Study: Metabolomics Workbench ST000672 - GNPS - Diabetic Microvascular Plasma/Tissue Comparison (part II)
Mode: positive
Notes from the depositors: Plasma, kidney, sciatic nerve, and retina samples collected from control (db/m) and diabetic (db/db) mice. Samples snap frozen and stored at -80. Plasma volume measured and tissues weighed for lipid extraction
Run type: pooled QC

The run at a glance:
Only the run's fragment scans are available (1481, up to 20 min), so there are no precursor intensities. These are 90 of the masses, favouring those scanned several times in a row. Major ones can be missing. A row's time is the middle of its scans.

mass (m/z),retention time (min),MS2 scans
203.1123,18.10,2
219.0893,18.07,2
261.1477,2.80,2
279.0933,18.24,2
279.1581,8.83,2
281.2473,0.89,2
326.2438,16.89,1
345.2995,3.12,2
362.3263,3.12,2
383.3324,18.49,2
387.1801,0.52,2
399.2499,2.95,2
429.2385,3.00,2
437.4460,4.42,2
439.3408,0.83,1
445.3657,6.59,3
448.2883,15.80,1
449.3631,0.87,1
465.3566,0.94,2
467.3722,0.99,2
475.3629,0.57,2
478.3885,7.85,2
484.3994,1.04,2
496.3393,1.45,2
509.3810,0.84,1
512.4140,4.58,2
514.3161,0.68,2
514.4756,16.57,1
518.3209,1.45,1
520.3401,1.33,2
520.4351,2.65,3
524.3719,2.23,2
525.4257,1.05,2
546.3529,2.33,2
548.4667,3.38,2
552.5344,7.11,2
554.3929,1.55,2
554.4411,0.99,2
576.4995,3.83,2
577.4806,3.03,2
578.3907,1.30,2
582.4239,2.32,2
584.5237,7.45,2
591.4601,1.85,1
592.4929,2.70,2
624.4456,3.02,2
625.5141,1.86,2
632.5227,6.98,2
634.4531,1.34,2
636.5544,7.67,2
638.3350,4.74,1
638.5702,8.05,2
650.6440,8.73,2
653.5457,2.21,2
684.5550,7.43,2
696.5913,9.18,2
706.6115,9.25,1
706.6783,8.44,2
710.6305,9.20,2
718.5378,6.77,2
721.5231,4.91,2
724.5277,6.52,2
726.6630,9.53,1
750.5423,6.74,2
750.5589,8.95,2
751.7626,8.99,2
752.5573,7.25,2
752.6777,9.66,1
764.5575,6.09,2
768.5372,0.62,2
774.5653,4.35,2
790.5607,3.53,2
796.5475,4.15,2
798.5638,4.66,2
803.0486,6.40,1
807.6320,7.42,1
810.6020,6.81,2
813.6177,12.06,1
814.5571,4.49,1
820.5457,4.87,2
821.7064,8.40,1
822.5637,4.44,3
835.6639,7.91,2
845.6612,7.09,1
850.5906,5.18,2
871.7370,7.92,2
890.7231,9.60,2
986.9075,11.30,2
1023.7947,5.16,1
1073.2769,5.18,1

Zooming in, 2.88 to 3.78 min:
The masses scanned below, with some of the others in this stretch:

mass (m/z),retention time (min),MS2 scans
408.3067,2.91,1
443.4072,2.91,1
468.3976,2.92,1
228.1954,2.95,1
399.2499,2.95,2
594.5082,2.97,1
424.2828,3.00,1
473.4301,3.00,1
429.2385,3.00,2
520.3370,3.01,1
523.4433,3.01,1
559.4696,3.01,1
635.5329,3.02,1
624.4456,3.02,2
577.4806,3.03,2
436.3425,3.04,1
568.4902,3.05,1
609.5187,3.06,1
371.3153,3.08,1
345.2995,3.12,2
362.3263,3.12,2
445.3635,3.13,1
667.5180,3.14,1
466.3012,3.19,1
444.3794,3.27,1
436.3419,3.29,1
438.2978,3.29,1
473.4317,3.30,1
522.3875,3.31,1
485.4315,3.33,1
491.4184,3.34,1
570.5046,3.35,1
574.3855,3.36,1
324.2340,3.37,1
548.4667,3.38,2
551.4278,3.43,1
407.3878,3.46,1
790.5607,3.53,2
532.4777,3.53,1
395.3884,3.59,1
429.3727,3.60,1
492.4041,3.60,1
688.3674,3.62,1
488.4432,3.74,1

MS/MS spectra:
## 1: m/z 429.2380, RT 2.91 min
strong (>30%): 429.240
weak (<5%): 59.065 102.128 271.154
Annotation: Best ion formula, uncertain: C24H38KO4+. Another ion of the same compound would help confirm this.

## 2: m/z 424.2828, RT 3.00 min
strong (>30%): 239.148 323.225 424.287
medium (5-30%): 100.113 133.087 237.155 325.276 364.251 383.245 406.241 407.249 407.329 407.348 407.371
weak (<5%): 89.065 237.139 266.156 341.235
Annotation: Fragments with one fitting formula: 133.087 C6H13O3+, 100.113 C6H14N+. No confident formula. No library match.

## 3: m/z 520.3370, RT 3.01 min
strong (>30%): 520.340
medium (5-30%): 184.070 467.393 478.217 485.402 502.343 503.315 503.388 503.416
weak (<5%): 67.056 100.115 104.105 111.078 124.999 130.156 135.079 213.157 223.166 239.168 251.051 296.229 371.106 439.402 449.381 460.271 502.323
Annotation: Best ion formula, uncertain: C26H51NO7P+.

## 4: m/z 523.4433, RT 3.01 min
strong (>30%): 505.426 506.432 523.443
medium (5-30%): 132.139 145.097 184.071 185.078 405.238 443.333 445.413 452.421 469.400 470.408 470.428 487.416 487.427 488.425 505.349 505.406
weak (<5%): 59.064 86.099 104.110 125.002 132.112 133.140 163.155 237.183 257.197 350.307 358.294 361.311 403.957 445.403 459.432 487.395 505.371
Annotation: Fragments with one fitting formula: 163.155 C6H19N4O+, 145.097 C6H13N2O2+, 132.139 C7H18NO+. No confident formula. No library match.

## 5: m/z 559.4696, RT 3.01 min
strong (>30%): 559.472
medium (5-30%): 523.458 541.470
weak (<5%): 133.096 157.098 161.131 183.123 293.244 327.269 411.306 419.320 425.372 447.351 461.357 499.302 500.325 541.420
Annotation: Best ion formula, uncertain: C36H63O4+. A better scan would help confirm this.

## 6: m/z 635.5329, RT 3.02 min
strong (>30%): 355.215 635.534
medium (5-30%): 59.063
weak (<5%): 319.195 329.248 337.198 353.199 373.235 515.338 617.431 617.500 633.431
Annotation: Best ion formula, uncertain: C38H71N2O5+. Another ion of the same compound would help confirm this.

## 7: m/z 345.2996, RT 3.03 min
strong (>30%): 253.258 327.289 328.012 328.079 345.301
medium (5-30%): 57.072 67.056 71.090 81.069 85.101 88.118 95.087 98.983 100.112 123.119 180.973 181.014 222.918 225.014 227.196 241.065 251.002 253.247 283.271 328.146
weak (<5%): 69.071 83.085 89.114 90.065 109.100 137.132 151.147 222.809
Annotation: The ion is C20H41O4+. A better scan would help confirm this.

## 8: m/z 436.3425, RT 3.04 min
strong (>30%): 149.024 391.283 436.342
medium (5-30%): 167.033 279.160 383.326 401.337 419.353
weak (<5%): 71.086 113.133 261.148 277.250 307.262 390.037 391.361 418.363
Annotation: Ion C26H46NO4+, likely [M+NH4]+ of C26H42O4; structure open. Class: Benzene and substituted derivatives.
Peaks: 71.086 C5H11+; 113.133 C8H17+; 149.024 C8H5O3+; 167.033 C8H7O4+; 279.160 C16H23O4+; 307.262 C20H35O2+; 391.283 C24H39O4+ (loss of C2H7N); 436.342 precursor

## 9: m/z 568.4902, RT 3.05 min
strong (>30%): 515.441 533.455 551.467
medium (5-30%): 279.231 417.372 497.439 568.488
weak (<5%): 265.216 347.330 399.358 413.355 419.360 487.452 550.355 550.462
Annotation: Best ion formula, uncertain: C34H66NO5+.
Peaks: 265.216 C17H29O2+; 279.231 C18H31O2+; 487.452 C33H59O2+; 497.439 C34H57O2+; 533.455 C34H61O4+ (loss of H2O + NH3); 551.467 C34H63O5+ (loss of NH3); 568.488 precursor

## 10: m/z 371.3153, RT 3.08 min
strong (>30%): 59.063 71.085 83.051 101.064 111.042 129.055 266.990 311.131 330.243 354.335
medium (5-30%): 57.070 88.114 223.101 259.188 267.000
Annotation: The ion is C22H43O4+.

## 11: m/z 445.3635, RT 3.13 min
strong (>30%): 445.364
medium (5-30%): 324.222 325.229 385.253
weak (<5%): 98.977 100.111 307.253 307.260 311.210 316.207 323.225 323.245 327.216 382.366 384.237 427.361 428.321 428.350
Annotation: Best ion formula, uncertain: C27H50NaO3+. Another ion of the same compound would help confirm this.

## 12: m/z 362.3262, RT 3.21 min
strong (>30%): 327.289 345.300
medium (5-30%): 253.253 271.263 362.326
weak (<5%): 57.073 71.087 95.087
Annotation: Likely the lipid MG 17:0 (C20H40O4, [M+NH4]+).
Peaks: 253.253 C17H33O+; 271.263 C17H35O2+ (loss of C3H9NO2); 327.289 C20H39O3+ (loss of H2O + NH3); 345.300 C20H41O4+ (loss of NH3); 362.326 precursor

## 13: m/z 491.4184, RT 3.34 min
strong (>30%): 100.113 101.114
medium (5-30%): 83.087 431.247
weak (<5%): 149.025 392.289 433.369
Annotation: Fragments with one fitting formula: 100.113 C6H14N+, 83.087 C6H11+. No confident formula. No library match.

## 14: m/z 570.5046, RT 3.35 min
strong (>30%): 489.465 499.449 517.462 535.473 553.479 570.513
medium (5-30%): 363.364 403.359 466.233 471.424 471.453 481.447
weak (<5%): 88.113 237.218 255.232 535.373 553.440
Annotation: Precursor loses NH3 to 553.479. Tentative formulas, best first: C34H68NO5+ 0.64. The first would be C34H64O5 as [M+NH4]+. Under C34H68NO5+: assigned ions: 535.473 C34H63O4+, 517.462 C34H61O3+, 499.449 C34H59O2+, 489.465 C33H61O2+, 363.364 C25H47O+. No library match.

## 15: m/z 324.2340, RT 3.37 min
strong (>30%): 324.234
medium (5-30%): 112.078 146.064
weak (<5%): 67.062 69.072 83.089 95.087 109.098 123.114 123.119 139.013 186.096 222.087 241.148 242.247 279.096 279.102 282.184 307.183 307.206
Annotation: Fragments with one fitting formula: 95.087 C7H11+. No confident formula. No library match.

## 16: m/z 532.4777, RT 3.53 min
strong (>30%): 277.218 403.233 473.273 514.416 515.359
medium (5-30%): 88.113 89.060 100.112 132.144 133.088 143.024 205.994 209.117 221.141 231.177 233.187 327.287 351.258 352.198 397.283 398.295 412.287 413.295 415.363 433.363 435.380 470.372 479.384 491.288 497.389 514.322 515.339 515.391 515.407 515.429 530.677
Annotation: Fragments with one fitting formula: 100.112 C6H14N+, 89.060 C4H9O2+. No confident formula. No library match.

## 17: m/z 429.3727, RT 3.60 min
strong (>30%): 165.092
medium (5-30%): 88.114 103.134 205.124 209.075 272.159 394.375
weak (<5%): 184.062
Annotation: Best ion formula, uncertain: C29H49O2+.
Peaks: 165.092 C10H13O2+; 205.124 C13H17O2+

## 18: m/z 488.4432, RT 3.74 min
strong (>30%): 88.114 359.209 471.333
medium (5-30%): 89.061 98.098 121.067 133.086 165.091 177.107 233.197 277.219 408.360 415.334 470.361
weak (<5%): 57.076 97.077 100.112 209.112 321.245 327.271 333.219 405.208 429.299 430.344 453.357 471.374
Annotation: Fragments with one fitting formula: 98.098 C6H12N+, 89.061 C4H9O2+. No confident formula. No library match.

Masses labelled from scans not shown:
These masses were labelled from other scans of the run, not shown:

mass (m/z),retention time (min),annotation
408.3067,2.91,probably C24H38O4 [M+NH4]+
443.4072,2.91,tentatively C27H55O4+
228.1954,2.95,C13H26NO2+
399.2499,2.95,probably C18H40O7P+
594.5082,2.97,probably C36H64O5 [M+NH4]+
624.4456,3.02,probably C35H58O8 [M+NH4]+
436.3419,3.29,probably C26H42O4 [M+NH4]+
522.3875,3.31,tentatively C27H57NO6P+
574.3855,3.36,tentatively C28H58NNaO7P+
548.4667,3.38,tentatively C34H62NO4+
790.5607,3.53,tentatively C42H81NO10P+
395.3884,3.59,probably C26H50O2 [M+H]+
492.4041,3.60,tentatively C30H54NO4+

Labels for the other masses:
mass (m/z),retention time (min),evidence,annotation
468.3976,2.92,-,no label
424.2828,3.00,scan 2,no label
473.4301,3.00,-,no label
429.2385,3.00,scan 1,tentatively C24H38KO4+
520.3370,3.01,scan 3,tentatively C26H51NO7P+
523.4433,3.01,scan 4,no label
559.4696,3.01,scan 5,tentatively C36H63O4+
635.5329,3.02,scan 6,tentatively C38H71N2O5+
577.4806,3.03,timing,probably [M+H]+ of the molecule that gives 594.5082 (C36H64O5)
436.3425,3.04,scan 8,probably C26H42O4 [M+NH4]+
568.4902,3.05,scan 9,tentatively C34H66NO5+
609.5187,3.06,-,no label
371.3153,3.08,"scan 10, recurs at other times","probably C22H43O4+ (perhaps background, or a peak's tail)"
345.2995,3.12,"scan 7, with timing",probably [M+H]+ of the molecule that gives 362.3263 (likely MG 17:0)
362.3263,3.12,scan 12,"likely MG 17:0, C20H40O4 [M+NH4]+"
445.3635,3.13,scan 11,tentatively C27H50NaO3+
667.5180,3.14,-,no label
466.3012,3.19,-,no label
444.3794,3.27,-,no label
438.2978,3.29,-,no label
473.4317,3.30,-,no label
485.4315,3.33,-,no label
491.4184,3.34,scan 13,no label
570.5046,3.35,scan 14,no label
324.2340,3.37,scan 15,no label
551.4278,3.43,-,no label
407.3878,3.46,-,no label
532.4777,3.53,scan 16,no label
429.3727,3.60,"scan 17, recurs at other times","tentatively C29H49O2+ (perhaps background, or a peak's tail)"
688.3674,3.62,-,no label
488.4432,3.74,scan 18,no label

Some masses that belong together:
- At 2.97 min, 2 masses probably come from one molecule, C36H64O5: 594.5082 [M+NH4]+ and 577.4806 [M+H]+.
- At 3.12 min, 2 masses probably come from one molecule, likely MG 17:0 (C20H40O4): 362.3263 [M+NH4]+ and 345.2995 [M+H]+.